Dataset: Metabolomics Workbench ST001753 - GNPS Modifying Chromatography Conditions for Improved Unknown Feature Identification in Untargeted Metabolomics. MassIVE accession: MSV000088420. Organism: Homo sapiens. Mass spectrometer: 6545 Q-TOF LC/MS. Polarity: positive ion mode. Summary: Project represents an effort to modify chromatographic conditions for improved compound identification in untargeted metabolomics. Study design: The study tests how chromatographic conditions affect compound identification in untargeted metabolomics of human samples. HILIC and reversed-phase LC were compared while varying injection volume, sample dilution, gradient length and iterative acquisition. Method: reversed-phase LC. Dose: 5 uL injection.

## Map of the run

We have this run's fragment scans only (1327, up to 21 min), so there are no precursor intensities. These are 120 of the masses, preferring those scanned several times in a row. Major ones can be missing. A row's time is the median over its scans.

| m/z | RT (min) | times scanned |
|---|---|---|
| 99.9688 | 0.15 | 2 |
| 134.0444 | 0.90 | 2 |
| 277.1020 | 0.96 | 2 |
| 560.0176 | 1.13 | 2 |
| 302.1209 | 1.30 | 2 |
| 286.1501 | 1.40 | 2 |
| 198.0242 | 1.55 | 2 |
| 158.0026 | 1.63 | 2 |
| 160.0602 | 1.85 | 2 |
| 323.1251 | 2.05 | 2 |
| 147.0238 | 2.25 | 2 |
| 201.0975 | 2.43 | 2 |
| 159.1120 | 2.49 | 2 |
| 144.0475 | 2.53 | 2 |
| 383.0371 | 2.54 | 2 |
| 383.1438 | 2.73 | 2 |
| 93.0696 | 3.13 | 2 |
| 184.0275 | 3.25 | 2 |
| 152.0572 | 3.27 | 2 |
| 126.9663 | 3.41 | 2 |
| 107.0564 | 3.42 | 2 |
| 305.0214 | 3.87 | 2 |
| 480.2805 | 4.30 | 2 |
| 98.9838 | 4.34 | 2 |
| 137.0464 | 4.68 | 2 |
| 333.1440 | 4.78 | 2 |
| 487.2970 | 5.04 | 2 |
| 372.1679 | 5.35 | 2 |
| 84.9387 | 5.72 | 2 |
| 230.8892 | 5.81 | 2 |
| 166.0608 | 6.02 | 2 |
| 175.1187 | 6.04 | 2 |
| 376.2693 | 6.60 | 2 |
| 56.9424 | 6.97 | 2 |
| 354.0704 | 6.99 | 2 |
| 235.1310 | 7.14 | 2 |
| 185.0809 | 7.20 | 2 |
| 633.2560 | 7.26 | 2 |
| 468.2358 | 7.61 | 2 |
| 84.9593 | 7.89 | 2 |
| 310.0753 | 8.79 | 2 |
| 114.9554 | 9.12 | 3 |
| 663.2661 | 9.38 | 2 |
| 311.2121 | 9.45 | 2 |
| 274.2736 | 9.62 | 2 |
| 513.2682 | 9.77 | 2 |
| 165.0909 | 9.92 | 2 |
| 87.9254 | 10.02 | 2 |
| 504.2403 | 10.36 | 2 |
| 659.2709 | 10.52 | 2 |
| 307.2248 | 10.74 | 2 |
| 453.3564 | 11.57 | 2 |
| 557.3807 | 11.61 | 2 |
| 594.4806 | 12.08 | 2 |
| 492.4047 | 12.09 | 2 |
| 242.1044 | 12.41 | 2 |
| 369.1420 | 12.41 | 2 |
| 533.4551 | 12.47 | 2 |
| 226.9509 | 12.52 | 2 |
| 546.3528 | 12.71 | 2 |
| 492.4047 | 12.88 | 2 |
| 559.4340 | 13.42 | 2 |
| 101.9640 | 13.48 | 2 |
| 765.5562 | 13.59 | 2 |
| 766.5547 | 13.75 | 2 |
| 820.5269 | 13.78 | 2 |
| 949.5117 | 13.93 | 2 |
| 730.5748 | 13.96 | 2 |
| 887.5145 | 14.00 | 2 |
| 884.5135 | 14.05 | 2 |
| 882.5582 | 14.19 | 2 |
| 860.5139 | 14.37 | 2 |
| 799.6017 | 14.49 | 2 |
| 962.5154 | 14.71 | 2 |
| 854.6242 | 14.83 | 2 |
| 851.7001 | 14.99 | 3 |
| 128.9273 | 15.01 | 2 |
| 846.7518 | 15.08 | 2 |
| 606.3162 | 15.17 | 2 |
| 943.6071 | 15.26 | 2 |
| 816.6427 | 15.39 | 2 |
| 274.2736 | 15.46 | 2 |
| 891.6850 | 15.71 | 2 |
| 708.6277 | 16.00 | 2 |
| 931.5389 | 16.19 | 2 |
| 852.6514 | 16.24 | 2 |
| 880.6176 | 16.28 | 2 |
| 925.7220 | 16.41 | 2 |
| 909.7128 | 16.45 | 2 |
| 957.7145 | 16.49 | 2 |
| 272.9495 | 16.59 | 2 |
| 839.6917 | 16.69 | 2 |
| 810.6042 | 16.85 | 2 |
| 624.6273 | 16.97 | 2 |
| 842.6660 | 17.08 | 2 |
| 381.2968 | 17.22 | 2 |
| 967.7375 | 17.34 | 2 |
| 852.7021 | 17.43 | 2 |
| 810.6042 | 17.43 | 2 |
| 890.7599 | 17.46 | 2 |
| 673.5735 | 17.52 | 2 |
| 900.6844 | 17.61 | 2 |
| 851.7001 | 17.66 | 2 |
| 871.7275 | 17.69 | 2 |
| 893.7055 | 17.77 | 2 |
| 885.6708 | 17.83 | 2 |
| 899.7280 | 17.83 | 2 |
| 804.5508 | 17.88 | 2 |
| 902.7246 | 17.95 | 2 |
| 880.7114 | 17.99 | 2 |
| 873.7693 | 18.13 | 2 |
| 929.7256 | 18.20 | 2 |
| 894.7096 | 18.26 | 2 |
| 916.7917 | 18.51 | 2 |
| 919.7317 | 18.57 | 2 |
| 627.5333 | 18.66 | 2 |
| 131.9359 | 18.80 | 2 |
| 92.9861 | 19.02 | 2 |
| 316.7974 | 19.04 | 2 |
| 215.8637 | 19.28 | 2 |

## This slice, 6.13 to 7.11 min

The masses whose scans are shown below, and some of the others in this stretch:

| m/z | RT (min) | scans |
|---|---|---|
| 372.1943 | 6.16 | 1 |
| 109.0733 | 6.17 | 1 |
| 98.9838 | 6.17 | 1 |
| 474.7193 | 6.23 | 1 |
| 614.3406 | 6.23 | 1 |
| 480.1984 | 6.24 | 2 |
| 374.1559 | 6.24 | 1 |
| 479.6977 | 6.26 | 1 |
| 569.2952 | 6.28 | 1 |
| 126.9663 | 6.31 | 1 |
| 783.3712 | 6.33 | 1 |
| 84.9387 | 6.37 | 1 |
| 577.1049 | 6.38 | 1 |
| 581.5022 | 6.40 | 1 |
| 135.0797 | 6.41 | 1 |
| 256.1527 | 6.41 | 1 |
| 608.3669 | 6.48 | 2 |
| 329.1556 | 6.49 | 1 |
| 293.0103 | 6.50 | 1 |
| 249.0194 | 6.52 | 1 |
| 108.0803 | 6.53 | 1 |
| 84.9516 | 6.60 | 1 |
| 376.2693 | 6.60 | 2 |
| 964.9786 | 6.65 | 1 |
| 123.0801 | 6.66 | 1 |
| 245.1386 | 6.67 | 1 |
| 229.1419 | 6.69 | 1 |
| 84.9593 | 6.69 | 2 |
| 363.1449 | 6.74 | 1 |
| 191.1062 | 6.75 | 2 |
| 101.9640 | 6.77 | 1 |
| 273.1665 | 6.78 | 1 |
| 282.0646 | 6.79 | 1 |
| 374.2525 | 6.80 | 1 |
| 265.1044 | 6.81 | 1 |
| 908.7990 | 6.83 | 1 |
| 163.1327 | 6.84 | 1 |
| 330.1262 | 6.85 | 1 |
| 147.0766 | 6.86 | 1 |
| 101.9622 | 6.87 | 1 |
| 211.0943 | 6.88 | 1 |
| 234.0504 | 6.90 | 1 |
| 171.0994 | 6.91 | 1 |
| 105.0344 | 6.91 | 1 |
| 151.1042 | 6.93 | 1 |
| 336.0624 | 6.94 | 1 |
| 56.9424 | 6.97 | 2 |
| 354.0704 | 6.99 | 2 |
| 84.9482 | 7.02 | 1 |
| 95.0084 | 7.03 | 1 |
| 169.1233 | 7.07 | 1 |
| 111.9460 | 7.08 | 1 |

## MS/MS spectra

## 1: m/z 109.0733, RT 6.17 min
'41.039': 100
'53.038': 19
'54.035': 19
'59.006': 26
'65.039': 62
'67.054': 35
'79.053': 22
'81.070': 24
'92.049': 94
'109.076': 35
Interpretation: By mass alone: 41.039 C3H5+.

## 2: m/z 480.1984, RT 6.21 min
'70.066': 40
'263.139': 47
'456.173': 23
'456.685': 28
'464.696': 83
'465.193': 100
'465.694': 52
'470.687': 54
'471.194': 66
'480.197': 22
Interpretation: Unassigned.

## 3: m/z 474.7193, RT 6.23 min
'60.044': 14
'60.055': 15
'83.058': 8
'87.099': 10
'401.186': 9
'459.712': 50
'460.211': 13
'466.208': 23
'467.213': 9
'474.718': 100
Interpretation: By mass alone: 60.044 C2H6NO+.

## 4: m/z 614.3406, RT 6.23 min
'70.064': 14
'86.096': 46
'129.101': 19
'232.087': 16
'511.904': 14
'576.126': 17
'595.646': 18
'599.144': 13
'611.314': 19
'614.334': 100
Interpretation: By mass alone: 86.096 C5H12N+, 70.064 C4H8N+. Often a marker: 86.096 (leucine or isoleucine immonium), 70.064 (proline immonium); isomers are possible.

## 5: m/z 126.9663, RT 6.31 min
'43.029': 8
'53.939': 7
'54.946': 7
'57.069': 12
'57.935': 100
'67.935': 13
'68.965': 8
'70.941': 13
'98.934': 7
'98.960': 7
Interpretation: Likely inorganic or metal-containing ion. Estimated probability 0.80.

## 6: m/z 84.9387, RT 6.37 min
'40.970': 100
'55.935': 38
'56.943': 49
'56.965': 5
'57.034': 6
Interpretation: Likely inorganic or metal-containing ion. Estimated probability 0.80.

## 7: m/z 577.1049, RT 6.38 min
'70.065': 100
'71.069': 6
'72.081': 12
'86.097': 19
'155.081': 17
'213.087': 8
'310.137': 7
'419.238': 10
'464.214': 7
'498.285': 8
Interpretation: By mass alone: 86.097 C5H12N+, 72.081 C4H10N+, 70.065 C4H8N+. Often a marker: 86.097 (leucine or isoleucine immonium), 70.065 (proline immonium); isomers are possible.

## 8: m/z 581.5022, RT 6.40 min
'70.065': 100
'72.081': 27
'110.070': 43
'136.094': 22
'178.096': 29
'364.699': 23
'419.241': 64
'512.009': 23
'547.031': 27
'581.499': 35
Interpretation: By mass alone: 72.081 C4H10N+, 70.065 C4H8N+. Often a marker: 70.065 (proline immonium); isomers are possible.

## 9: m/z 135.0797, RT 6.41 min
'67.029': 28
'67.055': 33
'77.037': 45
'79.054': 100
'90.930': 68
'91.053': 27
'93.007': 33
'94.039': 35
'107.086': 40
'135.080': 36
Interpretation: Tentative composition C9H11O+. Some main peaks are unassigned, so the spectrum may be mixed.

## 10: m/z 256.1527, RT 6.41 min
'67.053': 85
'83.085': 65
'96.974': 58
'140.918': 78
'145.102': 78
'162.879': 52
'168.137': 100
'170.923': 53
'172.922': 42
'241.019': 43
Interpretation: By mass alone: 83.085 C6H11+.

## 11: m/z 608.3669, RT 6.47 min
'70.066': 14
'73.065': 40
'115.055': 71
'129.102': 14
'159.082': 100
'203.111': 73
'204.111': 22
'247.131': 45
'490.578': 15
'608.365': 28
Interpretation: By mass alone: 115.055 C9H7+, 70.066 C4H8N+.

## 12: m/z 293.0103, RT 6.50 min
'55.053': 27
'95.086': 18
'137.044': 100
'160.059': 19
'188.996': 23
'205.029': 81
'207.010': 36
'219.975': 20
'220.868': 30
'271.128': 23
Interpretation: Neutral losses: C3H2O3 to 207.010. By mass alone: 55.053 C4H7+.

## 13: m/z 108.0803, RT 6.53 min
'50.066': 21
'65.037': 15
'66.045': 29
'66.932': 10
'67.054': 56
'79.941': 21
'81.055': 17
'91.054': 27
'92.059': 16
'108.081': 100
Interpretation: The ion is C7H10N+. Estimated probability 0.92.
Annotated peaks: 65.037 = C5H5+ (C2H5N lost); 67.054 = C5H7+ (C2H3N lost); 91.054 = C7H7+ (NH3 lost); 108.081 = C7H10N+ precursor

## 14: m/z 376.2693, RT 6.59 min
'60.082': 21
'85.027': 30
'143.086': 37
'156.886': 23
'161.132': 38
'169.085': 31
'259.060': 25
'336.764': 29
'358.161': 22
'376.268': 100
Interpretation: Ranked ion formulas (unconfirmed): C19H38NO6+, score 0.10. By mass alone: 143.086 C11H11+.

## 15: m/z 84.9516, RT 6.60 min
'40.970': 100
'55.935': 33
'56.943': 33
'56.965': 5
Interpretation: Likely inorganic or metal-containing ion. Estimated probability 0.80.

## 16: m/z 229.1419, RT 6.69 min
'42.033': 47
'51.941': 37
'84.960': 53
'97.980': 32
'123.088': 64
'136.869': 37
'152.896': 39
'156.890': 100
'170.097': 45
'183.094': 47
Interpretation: By mass alone: 42.033 C2H4N+.

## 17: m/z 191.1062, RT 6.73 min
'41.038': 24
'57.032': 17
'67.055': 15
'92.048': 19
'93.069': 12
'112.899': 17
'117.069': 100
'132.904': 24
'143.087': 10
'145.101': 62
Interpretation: The ion is C12H15O2+. Estimated probability 0.96.
Annotated peaks: 41.038 = C3H5+; 57.032 = C3H5O+; 67.055 = C5H7+; 93.069 = C7H9+ (C5H6O2 lost); 117.069 = C9H9+ (C3H6O2 lost); 145.101 = C11H13+ (CH2O2 lost)

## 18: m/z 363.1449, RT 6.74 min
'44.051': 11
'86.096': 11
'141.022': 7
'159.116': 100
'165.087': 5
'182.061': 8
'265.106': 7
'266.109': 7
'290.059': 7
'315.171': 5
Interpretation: By mass alone: 159.116 C12H15+, 86.096 C5H12N+, 44.051 C2H6N+.

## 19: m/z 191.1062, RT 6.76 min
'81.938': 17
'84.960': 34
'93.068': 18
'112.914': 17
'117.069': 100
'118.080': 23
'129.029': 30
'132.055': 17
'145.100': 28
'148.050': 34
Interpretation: Ion C12H15O2+, likely [M+H]+ of C12H14O2; structure open. Some main peaks are unassigned, so the spectrum may be mixed.

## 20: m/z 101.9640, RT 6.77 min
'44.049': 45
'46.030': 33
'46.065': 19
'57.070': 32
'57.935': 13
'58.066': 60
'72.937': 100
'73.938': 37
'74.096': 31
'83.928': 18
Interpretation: Unknown.

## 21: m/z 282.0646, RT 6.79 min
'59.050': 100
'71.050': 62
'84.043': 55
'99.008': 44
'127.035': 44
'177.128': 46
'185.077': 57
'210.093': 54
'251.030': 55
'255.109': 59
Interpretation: By mass alone: 99.008 C4H3O3+, 71.050 C4H7O+, 59.050 C3H7O+.

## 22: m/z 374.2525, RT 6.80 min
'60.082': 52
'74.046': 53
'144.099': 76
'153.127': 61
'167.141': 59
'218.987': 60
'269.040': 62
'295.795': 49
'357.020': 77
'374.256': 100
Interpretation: By mass alone: 60.082 C3H10N+.

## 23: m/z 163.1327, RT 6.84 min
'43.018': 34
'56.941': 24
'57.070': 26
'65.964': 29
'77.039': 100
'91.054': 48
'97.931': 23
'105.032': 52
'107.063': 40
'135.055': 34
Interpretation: Tentative composition C8H19O3+. Some main peaks are unassigned, so the spectrum may be mixed.

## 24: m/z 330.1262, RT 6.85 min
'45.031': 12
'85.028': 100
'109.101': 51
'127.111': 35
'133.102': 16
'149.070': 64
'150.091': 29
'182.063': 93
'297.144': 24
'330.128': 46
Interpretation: [M+H]+ of C17H19N3O2S, probably Ufiprazole, COc1ccc2nc(SCc3ncc(C)c(OC)c3C)[nH]c2c1. Estimated probability 0.78.
Annotated peaks: 85.028 = C4H5O2+; 109.101 = C8H13+; 127.111 = C8H15O+; 133.102 = C10H13+; 149.070 = C8H9N2O+ from *c1nc2ccc(OC)cc2[nH]1; 150.091 = C9H12NO+ from *Cc1ncc(C)c(OC)c1C; 182.063 = C9H12NOS+ from *SCc1ncc(C)c(OC)c1C; 330.128 = C17H20N3O2S+ precursor
Possible structures for C17H19N3O2S [M+H]+ (probability): Ufiprazole, COc1ccc2nc(SCc3ncc(C)c(OC)c3C)[nH]c2c1: 0.78; COc1ccc2[nH]c(SCc3ncc(C)c(OC)c3C)cc2n1: 0.04; not listed: 0.18

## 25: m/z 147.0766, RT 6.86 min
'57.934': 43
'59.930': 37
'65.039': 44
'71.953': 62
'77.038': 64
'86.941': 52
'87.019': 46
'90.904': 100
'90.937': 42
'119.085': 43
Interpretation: Tentative composition C5H11N2O3+. Some main peaks are unassigned, so the spectrum may be mixed.

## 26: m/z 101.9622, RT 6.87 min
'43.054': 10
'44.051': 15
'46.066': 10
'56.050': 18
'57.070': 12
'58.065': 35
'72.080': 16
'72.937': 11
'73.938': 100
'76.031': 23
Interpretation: No annotation.

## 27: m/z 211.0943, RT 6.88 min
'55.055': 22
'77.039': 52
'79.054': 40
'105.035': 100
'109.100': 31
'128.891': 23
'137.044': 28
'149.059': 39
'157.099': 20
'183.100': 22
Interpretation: Tentative composition C9H16NaO4+.

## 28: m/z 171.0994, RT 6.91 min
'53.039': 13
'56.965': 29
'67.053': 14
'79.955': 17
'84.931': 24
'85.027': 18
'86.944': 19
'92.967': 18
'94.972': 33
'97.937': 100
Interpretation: Unassigned.

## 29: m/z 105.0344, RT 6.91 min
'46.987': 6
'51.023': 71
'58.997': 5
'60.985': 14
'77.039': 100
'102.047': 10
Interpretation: Ranked ion formulas (unconfirmed): C7H5O+, score 0.70. Assuming C7H5O+: assigned product ions: 77.039 C6H5+, 51.023 C4H3+. Neutral losses: CO to 77.039.

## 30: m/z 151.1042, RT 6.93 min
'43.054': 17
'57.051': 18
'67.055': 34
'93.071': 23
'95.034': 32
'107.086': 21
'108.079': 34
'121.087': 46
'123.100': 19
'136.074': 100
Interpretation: Unknown.

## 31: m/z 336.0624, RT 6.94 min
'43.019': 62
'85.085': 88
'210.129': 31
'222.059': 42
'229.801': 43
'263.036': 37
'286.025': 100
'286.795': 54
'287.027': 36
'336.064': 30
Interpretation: Tentative composition C15H12F2N3O2S+. Another ion of the same compound would help confirm this.

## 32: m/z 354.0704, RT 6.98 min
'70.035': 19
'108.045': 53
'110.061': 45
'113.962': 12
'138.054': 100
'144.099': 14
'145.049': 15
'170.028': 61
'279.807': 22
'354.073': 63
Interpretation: [M+H]+ of C15H13F2N3O3S, probably 4'-O-Demethyl pantoprazole sulfide, COc1c(CSc2nc3ccc(OC(F)F)cc3[nH]2)[nH]ccc1=O. Estimated probability 0.80.
Annotated peaks: 138.054 = C7H8NO2+ from *Cc1[nH]ccc(=O)c1OC; 145.049 = C7H10FS+; 354.073 = C15H14F2N3O3S+ precursor
Possible structures for C15H13F2N3O3S [M+H]+ (probability): 4'-O-Demethyl pantoprazole sulfide, COc1c(CSc2nc3ccc(OC(F)F)cc3[nH]2)[nH]ccc1=O: 0.80; not listed: 0.20

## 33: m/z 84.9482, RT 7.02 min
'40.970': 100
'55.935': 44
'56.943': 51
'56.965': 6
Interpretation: Likely inorganic or metal-containing ion. Estimated probability 0.80.

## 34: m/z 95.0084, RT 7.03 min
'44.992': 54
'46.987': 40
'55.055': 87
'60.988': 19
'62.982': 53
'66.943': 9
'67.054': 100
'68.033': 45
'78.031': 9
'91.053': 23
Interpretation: Neutral losses: CH4O to 62.982.

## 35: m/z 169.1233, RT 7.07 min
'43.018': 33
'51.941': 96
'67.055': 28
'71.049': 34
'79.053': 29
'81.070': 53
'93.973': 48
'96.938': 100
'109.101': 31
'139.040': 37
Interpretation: Tentative composition C10H17O2+. Some main peaks are unassigned, so the spectrum may be mixed.

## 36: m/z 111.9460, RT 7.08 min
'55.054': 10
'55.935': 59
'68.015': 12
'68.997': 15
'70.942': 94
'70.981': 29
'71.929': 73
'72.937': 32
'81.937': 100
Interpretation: Likely inorganic or metal-containing ion. Estimated probability 0.80.

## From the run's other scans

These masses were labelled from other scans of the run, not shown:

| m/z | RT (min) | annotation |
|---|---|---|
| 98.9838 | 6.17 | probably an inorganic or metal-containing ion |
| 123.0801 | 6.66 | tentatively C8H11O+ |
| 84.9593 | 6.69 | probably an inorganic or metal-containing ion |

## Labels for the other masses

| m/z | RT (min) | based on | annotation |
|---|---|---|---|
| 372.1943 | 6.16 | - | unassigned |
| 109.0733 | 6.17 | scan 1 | unassigned |
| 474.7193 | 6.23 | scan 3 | unassigned |
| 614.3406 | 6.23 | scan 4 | unassigned |
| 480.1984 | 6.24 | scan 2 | unassigned |
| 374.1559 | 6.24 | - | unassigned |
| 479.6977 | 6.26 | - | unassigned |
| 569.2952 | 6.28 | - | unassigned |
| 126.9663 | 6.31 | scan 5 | probably an inorganic or metal-containing ion |
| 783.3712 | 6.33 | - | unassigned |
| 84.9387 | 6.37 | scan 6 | probably an inorganic or metal-containing ion |
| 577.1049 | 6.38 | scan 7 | unassigned |
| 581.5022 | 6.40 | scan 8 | unassigned |
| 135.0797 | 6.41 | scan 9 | tentatively C9H11O+ (the spectrum may be mixed) |
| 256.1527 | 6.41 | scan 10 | unassigned |
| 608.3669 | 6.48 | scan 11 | unassigned |
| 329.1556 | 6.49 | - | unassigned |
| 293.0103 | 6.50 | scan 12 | unassigned |
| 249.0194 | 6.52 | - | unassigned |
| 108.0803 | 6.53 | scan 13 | C7H10N+ |
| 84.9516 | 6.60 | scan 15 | probably an inorganic or metal-containing ion |
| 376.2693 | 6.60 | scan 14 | unassigned |
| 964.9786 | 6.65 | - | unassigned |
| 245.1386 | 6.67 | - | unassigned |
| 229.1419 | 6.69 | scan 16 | unassigned |
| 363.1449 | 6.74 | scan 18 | unassigned |
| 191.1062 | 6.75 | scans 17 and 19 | probably C12H14O2 [M+H]+ (the spectrum may be mixed) |
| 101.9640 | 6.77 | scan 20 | unassigned |
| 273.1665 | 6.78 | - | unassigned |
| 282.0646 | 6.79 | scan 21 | unassigned |
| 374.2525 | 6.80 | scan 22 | unassigned |
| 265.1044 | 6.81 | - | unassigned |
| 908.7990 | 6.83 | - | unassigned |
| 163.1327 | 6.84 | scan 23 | tentatively C8H19O3+ (the spectrum may be mixed) |
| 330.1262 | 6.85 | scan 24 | likely Ufiprazole, C17H19N3O2S [M+H]+ |
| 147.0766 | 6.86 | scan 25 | tentatively C5H11N2O3+ (the spectrum may be mixed) |
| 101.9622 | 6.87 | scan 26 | unassigned |
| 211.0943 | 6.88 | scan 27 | tentatively C9H16NaO4+ |
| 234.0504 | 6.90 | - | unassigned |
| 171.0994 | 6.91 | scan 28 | unassigned |
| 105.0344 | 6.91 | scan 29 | unassigned |
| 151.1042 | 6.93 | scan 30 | unassigned |
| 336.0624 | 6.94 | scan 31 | tentatively C15H12F2N3O2S+ |
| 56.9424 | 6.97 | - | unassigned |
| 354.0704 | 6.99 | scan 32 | likely 4'-O-Demethyl pantoprazole sulfide, C15H13F2N3O3S [M+H]+ |
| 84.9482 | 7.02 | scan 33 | probably an inorganic or metal-containing ion |
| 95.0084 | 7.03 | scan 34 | unassigned |
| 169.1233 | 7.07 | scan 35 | tentatively C10H17O2+ (the spectrum may be mixed) |
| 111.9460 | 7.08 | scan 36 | probably an inorganic or metal-containing ion |